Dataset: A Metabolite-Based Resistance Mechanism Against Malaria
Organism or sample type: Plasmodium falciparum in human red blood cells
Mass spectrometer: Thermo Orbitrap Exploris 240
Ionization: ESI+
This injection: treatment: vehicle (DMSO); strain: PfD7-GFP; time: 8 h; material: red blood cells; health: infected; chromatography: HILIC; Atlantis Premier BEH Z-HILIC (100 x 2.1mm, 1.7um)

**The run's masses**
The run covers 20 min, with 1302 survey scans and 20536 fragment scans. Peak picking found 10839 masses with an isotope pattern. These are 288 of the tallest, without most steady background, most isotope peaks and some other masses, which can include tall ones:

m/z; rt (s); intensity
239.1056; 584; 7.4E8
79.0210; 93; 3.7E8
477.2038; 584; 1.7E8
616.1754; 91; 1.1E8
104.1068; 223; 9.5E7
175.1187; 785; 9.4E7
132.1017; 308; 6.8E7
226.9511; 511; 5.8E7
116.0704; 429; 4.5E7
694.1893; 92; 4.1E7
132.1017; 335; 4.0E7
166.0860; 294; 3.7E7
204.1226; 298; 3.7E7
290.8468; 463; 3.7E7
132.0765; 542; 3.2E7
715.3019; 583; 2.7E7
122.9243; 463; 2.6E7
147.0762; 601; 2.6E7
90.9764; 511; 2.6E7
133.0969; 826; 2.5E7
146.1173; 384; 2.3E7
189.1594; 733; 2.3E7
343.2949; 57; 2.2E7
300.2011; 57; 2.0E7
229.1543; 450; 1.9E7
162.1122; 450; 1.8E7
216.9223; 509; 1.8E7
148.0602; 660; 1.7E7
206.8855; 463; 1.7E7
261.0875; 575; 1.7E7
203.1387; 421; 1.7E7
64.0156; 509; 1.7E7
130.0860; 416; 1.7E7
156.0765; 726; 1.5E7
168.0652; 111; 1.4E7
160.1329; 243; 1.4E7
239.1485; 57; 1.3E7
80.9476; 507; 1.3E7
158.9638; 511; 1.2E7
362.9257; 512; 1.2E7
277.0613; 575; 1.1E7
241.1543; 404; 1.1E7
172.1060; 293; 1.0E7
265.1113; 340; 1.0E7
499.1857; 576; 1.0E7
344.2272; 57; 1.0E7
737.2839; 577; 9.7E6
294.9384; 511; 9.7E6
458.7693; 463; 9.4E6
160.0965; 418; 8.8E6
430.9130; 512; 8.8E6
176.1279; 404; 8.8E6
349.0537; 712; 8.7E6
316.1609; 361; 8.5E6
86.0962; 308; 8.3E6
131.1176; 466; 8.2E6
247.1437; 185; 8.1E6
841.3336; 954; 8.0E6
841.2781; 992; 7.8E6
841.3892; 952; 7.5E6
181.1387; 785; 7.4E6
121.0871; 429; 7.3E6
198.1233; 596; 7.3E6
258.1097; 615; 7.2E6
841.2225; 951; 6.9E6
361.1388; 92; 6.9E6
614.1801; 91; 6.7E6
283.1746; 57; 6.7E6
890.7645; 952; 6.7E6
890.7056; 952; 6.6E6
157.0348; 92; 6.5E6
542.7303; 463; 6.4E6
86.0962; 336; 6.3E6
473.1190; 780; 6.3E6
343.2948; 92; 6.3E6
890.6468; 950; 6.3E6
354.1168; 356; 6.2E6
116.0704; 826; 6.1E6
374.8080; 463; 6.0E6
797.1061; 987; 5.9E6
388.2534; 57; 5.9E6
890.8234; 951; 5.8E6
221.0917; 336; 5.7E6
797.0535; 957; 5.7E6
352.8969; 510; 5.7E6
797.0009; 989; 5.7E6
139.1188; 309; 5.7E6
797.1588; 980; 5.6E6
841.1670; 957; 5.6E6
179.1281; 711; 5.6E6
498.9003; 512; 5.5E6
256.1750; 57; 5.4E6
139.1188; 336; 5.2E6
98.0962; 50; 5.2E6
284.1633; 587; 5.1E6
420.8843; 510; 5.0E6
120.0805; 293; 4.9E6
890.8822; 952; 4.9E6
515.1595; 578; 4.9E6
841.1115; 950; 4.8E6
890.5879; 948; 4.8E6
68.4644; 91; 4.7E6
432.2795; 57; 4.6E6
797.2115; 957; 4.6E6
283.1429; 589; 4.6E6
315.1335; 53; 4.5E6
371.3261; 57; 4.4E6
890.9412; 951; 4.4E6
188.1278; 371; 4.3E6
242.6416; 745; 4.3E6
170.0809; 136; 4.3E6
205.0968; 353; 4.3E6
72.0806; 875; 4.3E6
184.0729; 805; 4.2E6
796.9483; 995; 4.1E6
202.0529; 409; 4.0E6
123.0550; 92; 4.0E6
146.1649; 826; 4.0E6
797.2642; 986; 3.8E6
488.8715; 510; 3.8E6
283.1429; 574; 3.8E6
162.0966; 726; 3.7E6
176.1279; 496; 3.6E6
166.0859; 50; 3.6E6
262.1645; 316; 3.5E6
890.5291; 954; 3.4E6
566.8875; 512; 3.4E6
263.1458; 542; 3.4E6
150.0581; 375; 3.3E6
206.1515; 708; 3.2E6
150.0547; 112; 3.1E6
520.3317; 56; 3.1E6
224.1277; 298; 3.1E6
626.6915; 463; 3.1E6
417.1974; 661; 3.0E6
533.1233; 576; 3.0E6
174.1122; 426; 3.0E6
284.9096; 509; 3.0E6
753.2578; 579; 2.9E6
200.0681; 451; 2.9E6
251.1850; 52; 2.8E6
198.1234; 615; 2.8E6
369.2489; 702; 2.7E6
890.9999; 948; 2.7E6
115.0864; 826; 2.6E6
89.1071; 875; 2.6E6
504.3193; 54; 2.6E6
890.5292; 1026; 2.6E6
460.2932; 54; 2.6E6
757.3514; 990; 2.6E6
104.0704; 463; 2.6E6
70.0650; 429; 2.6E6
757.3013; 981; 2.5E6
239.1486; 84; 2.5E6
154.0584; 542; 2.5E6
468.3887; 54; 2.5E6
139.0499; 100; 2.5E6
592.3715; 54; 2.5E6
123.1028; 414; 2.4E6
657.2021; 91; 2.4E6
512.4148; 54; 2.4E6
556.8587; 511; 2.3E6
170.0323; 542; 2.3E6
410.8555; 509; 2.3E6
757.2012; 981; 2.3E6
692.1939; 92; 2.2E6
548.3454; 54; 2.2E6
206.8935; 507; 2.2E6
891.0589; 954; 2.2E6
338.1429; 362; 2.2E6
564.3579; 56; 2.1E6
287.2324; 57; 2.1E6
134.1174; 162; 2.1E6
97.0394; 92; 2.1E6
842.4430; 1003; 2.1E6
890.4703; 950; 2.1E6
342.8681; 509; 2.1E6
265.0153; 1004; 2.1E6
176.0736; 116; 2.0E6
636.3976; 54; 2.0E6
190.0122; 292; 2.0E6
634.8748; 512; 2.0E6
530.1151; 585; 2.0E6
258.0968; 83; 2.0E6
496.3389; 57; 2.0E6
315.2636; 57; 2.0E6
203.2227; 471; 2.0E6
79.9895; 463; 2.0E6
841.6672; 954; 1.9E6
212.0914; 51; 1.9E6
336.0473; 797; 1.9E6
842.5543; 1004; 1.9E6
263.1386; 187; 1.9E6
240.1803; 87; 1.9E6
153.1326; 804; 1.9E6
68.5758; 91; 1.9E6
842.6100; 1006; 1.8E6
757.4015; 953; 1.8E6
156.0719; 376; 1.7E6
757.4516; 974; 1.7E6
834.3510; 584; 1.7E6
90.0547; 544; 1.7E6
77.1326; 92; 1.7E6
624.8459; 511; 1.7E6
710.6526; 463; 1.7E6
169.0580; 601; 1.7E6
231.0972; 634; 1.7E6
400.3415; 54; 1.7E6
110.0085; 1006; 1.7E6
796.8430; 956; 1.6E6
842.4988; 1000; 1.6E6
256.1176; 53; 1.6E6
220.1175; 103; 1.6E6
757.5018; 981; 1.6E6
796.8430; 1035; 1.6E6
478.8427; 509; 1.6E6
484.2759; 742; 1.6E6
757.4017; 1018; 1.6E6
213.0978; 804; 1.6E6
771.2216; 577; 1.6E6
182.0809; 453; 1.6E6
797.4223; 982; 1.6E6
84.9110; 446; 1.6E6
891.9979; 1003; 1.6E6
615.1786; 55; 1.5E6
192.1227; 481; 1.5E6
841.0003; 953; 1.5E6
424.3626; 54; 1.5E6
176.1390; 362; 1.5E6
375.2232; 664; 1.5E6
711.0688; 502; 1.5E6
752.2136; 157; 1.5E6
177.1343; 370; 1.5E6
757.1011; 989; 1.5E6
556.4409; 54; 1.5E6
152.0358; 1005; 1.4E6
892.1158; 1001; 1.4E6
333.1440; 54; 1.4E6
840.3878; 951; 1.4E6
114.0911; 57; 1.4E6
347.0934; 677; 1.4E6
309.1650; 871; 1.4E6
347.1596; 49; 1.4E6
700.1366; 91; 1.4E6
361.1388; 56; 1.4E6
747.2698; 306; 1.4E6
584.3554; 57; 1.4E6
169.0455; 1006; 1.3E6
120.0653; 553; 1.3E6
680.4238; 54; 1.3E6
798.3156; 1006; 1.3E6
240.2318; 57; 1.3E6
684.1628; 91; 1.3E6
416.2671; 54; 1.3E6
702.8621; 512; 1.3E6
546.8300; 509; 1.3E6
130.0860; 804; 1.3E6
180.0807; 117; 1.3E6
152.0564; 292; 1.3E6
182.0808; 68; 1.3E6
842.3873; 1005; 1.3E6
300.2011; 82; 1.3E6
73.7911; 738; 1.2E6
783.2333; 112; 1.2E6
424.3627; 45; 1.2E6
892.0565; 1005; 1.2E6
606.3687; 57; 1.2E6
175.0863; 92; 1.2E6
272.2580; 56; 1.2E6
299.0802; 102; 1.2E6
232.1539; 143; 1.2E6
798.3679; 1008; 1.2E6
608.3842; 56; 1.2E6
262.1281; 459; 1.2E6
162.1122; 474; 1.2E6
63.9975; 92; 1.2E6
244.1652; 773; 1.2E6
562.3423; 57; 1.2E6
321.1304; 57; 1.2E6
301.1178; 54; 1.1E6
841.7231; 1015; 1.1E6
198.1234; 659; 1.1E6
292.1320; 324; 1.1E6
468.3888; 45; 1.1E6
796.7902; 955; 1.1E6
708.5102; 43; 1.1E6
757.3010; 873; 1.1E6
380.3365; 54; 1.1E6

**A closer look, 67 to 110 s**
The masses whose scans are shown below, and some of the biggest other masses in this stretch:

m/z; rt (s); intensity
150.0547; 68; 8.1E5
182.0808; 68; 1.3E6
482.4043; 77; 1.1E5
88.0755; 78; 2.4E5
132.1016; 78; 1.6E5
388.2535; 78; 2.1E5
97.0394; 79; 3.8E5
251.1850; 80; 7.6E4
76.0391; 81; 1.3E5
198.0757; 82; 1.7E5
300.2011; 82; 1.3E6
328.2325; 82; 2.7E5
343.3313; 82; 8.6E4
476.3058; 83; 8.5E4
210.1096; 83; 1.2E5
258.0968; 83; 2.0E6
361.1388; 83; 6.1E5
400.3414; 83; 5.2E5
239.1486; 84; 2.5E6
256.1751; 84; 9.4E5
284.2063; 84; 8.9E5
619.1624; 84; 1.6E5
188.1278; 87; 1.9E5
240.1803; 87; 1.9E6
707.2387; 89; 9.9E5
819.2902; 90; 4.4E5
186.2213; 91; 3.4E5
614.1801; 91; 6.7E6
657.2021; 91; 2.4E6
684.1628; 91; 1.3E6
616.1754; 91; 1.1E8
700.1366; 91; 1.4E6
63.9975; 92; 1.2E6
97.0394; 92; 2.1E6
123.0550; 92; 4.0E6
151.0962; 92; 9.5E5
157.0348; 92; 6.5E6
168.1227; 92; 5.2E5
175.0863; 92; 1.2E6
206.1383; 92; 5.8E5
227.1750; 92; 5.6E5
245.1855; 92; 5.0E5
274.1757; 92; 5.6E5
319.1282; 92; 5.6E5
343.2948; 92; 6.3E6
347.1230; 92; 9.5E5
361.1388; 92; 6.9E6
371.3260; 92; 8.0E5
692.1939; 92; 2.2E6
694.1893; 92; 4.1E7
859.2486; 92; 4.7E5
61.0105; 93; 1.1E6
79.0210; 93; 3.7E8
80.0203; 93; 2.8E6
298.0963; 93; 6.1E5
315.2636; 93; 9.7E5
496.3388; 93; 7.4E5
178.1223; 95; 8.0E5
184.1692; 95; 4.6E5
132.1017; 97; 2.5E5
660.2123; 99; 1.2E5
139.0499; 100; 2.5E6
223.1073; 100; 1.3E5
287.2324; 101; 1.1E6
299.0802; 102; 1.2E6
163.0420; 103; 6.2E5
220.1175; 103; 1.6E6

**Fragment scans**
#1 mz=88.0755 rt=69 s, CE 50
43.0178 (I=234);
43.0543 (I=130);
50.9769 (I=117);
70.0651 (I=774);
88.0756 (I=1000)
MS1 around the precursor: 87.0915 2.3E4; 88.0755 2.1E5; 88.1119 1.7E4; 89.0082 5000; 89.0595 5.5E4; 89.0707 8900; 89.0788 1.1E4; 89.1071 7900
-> Likely formula C4H9NO ([M+H]+, ion C4H10NO+).
Peak assignments:
  88.0756 = precursor
  70.0651 = C4H8N+ (H2O lost)
  43.0543 = C3H7+ (CH3NO lost)
  43.0178 = C2H3O+ (C2H7N lost)

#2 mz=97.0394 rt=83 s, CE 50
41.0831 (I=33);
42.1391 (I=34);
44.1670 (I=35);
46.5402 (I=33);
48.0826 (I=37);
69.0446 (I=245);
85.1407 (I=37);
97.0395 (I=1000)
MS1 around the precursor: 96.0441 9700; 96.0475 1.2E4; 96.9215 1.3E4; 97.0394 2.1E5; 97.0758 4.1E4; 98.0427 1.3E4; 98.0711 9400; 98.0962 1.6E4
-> Likely formula C4H4N2O ([M+H]+, ion C4H5N2O+). This scan alone may not settle the call.
Chance of each structure for C4H4N2O [M+H]+:
  0.44 1H-imidazole-5-carbaldehyde, O=Cc1cnc[nH]1
  0.56 none of these
Peak assignments:
  97.0395 = precursor
  69.0446 = C3H5N2+ (CO lost)

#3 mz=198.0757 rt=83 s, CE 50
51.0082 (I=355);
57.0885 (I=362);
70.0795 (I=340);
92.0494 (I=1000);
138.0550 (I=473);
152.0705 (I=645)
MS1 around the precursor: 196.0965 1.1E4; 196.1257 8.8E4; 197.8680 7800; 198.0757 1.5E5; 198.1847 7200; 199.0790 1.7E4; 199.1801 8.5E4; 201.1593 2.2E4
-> Likely formula C9H11NO4 ([M+H]+, ion C9H12NO4+).
Peak assignments:
  152.0705 = C8H10NO2+ (CH2O2 lost)
  138.0550 = C7H8NO2+ (C2H4O2 lost)
  92.0494 = C6H6N+

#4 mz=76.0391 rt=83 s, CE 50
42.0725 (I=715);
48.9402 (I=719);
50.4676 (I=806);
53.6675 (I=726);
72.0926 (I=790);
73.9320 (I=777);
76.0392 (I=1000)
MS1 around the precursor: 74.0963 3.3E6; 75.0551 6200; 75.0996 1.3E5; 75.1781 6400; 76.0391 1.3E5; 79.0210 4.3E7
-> Best ion formula, uncertain: C2H6NO2+. Some main peaks are unassigned, so the spectrum may be mixed.

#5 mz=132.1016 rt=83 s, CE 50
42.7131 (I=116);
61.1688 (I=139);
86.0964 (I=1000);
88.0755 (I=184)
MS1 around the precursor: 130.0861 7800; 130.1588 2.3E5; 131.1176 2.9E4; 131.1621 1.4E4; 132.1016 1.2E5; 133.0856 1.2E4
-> Likely formula C6H13NO2 ([M+H]+, ion C6H14NO2+). Likely class: Carboxylic acids and derivatives. This scan alone may not settle the call.
Chance of each structure for C6H13NO2 [M+H]+:
  0.13 Isoleucine, CCC(C)C(N)C(=O)O
  0.04 Leucine, CC(C)CC(N)C(=O)O
  0.83 none of these
Peak assignments:
  88.0755 = C4H10NO+ (C2H4O lost)
  86.0964 = C5H12N+ (CH2O2 lost)

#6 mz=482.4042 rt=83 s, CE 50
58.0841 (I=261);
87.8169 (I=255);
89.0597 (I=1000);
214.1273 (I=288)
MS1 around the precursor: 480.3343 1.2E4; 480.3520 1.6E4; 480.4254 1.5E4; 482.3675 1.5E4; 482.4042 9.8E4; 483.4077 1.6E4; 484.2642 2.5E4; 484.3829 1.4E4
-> Likely formula C25H52O7 ([M+NH4]+, ion C25H56NO7+). Likely class: Organooxygen compounds. This scan alone may not settle the call.
Chance of each structure for C25H52O7 [M+NH4]+:
  0.46 CCCCCCCCCCCCCOCCOCCOCCOCCOCCOCCO
  0.03 CC(C)CCCCCCCCCCOCCOCCOCCOCCOCCOCCO
  0.51 none of these

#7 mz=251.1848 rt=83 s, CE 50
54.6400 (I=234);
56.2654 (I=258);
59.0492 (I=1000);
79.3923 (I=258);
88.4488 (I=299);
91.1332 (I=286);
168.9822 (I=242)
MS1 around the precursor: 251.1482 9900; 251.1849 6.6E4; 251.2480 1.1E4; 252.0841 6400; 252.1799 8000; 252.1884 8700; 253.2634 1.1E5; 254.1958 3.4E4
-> The ion is C12H27O5+. This scan alone may not settle the call. Some main peaks are unassigned, so the spectrum may be mixed.

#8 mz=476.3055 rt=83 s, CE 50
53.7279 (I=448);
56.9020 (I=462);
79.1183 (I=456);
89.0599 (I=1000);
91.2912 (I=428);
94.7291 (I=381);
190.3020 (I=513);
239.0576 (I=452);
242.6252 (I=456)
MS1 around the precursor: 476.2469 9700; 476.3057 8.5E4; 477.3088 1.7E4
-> [M+NH4]+ of C20H42O11; best candidate, uncertain: decaethylene glycol, OCCOCCOCCOCCOCCOCCOCCOCCOCCOCCO. Some main peaks are unassigned, so the spectrum may be mixed.

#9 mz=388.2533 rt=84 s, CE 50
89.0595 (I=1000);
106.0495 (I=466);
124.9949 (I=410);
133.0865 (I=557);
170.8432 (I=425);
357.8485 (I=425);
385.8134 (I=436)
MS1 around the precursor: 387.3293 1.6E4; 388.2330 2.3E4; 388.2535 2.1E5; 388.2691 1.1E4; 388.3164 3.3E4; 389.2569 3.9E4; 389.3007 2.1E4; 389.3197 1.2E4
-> Best ion formula, uncertain: C16H38NO9+.
Peak assignments:
  133.0865 = C6H13O3+
  89.0595 = C4H9O2+

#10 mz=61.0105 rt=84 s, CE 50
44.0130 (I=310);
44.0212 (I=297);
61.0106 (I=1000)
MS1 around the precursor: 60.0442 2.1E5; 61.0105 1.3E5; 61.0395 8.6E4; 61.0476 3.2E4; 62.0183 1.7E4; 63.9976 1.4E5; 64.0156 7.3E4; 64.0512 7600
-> Best ion formula, uncertain: C2H5S+. This ion alone may not settle the call.

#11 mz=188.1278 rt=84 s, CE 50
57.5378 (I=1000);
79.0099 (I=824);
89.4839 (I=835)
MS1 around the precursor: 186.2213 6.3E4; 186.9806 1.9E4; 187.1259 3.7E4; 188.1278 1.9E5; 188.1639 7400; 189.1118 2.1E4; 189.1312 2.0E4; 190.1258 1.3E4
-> The ion is C9H18NO3+. This scan alone may not settle the call. Some main peaks are unassigned, so the spectrum may be mixed.

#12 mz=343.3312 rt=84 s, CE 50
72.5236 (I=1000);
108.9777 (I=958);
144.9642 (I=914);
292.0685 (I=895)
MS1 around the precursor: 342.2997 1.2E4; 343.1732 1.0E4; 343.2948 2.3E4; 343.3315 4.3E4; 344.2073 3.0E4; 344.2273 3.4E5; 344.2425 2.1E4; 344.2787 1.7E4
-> Best ion formula, uncertain: C20H43N2O2+. Some main peaks are unassigned, so the spectrum may be mixed. The spectrum may be mixed.

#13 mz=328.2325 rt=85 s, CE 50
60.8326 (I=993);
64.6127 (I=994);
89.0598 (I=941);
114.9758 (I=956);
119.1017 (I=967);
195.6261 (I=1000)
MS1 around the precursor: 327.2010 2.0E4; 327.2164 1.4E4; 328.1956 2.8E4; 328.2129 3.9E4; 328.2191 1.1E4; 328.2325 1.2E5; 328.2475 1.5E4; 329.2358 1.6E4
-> The ion is C14H34NO7+. This scan alone may not settle the call. Some main peaks are unassigned, so the spectrum may be mixed.

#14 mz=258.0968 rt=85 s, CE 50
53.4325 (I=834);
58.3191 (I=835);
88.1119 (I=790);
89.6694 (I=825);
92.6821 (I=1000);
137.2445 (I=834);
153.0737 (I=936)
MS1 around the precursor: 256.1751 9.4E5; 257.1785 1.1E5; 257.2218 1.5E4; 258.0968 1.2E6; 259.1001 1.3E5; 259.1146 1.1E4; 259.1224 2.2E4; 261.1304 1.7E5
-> The ion is C11H16NO6+. This scan alone may not settle the call. Some main peaks are unassigned, so the spectrum may be mixed.

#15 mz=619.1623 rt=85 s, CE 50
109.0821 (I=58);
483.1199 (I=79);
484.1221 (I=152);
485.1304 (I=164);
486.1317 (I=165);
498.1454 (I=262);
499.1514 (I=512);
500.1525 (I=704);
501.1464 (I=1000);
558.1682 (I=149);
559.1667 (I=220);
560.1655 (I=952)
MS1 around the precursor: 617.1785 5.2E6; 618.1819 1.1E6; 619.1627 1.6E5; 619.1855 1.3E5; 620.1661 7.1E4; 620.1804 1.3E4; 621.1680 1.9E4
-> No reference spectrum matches. Formula candidates: C32H26F3N4O4S+ 0.14.

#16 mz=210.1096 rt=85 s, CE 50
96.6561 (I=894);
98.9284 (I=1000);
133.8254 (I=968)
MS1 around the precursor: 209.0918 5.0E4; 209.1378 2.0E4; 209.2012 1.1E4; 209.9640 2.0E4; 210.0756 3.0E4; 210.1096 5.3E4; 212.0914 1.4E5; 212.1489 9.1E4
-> The ion is C9H17NNaO3+. This ion alone may not settle the call. Some main peaks are unassigned, so the spectrum may be mixed.

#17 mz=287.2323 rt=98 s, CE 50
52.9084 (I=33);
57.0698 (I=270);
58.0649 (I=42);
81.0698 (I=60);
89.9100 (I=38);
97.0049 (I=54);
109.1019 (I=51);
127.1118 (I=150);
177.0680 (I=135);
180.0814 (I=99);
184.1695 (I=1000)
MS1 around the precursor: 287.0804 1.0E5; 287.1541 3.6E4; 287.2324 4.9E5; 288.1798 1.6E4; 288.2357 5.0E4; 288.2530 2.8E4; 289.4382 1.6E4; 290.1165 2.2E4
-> Tentatively carboxymethyl-dimethyl-[3-(octanoylamino)propyl]azanium, CCCCCCCC(=O)NCCC[N+](C)(C)CC(=O)[O-] or a related isomer (C15H30N2O3, [M+H]+).
Chance of each structure for C15H30N2O3 [M+H]+:
  0.41 carboxymethyl-dimethyl-[3-(octanoylamino)propyl]azanium, CCCCCCCC(=O)NCCC[N+](C)(C)CC(=O)[O-]
  0.59 none of these
Peak assignments:
  184.1695 = C11H22NO+
  127.1118 = C8H15O+
  109.1019 = C8H13+
  81.0698 = C6H9+
  58.0649 = C3H8N+
  57.0698 = C4H9+

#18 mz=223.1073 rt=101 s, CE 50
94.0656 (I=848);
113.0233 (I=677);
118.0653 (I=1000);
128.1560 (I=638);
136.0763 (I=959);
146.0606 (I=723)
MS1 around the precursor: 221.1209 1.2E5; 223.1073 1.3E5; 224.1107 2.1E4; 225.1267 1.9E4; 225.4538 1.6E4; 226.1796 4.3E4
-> The ion is C11H15N2O3+.
Peak assignments:
  146.0606 = C9H8NO+ (C2H7NO2 lost)
  136.0763 = C8H10NO+ (C3H5NO2 lost)
  118.0653 = C8H8N+
  113.0233 = C5H5O3+
  94.0656 = C6H8N+

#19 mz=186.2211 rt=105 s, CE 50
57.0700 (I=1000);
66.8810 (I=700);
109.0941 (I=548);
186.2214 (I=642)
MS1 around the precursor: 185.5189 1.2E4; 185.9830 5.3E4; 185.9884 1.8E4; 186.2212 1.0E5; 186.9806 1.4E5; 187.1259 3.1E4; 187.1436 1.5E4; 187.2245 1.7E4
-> Best ion formula, uncertain: C12H28N+.

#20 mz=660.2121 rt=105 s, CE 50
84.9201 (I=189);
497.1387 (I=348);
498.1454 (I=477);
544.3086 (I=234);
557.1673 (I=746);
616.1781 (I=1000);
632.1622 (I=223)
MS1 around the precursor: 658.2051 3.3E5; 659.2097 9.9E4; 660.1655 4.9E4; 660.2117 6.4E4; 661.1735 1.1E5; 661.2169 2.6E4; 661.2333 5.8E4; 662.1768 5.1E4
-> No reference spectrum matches. Formula candidates: C39H35FN3O2S2+ 0.20.

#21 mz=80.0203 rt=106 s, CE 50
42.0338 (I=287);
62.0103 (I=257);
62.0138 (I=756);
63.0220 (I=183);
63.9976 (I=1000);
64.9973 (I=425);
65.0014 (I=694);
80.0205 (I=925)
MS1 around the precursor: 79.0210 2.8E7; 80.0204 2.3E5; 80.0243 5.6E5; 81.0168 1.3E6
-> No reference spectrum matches. Formula: undetermined. The spectrum may be mixed.

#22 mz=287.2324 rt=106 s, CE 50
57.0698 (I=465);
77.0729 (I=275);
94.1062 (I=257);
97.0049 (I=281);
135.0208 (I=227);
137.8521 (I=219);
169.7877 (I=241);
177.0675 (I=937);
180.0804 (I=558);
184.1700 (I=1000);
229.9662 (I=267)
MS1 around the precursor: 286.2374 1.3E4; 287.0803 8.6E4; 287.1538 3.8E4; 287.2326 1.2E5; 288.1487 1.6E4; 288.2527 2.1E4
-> The ion is C15H31N2O3+. This scan alone may not settle the call. Some main peaks are unassigned, so the spectrum may be mixed. The spectrum may be mixed.

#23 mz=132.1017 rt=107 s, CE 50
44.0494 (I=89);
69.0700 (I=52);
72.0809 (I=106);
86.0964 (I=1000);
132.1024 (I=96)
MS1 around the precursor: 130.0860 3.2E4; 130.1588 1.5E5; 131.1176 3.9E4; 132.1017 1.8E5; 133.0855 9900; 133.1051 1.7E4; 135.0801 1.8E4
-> Tentatively Leucine, CC(C)CC(N)C(=O)O or a related isomer (C6H13NO2, [M+H]+). Likely class: Carboxylic acids and derivatives.
Peak assignments:
  132.1024 = precursor
  86.0964 = C5H12N+ (CH2O2 lost)
  72.0809 = C4H10N+ (C2H4O2 lost)
  69.0700 = C5H9+ (CH5NO2 lost)
  44.0494 = C2H6N+ (C4H8O2 lost)

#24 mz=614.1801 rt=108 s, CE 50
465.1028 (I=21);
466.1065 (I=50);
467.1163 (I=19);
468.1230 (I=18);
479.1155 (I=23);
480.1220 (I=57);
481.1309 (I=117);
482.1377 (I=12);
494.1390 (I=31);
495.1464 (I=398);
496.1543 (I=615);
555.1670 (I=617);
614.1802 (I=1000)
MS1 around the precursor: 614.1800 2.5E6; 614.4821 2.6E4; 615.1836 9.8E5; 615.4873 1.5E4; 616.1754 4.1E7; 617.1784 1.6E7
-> Tentatively 5'-Methylthioinosine, CSCC1OC(n2cnc3c(=O)[nH]cnc32)C(O)C1O or a related isomer (C11H14N4O4S, [2M+NH4]+). This ion alone may not settle the call.
Peak assignments:
  614.1802 = precursor
  496.1543 = C18H26N9O4S2+
  495.1464 = C20H27N6O5S2+
  494.1390 = C18H24N9O4S2+
  481.1309 = C19H25N6O5S2+

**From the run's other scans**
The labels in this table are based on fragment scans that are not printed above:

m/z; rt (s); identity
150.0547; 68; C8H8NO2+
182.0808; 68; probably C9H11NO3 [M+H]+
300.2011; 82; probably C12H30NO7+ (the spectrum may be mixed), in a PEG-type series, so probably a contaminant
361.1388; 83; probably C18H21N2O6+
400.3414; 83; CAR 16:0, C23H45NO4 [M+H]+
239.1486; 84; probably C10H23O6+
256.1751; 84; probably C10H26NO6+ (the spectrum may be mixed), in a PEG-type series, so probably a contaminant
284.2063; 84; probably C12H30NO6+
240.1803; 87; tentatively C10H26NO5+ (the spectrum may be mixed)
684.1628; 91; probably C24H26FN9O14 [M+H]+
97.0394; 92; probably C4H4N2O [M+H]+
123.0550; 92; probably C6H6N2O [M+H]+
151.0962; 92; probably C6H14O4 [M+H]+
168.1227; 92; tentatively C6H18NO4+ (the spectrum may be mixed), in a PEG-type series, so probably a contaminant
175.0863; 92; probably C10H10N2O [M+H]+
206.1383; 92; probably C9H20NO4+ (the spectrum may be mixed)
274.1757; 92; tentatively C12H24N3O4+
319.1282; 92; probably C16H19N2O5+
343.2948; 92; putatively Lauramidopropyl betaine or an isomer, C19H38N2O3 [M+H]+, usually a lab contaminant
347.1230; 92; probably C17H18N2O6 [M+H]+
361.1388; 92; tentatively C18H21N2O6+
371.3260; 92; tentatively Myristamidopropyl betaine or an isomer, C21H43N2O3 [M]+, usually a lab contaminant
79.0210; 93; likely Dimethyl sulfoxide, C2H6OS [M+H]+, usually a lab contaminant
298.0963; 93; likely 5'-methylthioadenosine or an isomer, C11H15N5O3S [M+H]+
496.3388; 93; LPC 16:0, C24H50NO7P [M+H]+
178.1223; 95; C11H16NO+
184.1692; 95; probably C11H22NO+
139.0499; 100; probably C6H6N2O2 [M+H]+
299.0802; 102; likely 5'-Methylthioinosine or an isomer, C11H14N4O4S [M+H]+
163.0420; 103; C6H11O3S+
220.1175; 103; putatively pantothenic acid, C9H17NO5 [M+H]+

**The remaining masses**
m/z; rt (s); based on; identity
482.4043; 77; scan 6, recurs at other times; probably C25H52O7 [M+NH4]+ (perhaps background, or a peak's tail)
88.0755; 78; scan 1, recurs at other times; probably C4H9NO [M+H]+ (perhaps background, or a peak's tail)
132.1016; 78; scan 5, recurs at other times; probably C6H13NO2 [M+H]+ (perhaps background, or a peak's tail)
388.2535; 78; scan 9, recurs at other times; tentatively C16H38NO9+ (perhaps background, or a peak's tail)
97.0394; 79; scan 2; probably C4H4N2O [M+H]+
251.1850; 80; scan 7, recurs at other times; probably C12H27O5+ (the spectrum may be mixed) (perhaps background, or a peak's tail)
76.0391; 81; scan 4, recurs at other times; tentatively C2H6NO2+ (the spectrum may be mixed) (perhaps background, or a peak's tail)
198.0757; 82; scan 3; probably C9H11NO4 [M+H]+
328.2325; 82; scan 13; probably C14H34NO7+ (the spectrum may be mixed)
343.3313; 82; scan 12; tentatively C20H43N2O2+ (the spectrum may be mixed)
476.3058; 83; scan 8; tentatively decaethylene glycol, C20H42O11 [M+NH4]+ (the spectrum may be mixed), usually a lab contaminant
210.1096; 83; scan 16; probably C9H17NNaO3+ (the spectrum may be mixed)
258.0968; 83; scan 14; probably C11H16NO6+ (the spectrum may be mixed)
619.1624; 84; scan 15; unlabelled
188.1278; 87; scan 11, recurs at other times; probably C9H18NO3+ (the spectrum may be mixed) (perhaps background, or a peak's tail)
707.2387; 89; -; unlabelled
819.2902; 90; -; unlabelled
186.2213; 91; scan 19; tentatively C12H28N+
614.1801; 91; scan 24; tentatively 5'-Methylthioinosine or an isomer, C11H14N4O4S [2M+NH4]+
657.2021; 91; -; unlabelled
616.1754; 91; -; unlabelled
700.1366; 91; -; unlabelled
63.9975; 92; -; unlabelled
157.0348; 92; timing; probably [2M+H]+ of the molecule that gives 79.0210 (likely Dimethyl sulfoxide), usually a lab contaminant
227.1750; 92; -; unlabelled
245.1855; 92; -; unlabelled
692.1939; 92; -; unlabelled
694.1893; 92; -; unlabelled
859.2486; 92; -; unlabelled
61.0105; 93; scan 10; tentatively C2H5S+
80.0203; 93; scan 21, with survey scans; probably an isotope peak of 79.0210
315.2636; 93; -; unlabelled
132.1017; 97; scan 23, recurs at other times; tentatively Leucine or an isomer, C6H13NO2 [M+H]+ (perhaps background, or a peak's tail)
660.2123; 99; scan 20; unlabelled
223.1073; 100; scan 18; C11H15N2O3+
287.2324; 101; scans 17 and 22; tentatively carboxymethyl-dimethyl-[3-(octanoylamino)propyl]azanium or an isomer, C15H30N2O3 [M+H]+, usually a lab contaminant

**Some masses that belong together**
- At 93 s, 2 masses probably come from one molecule, likely Dimethyl sulfoxide (C2H6OS), usually a lab contaminant: 79.0210 [M+H]+ and 157.0348 [2M+H]+.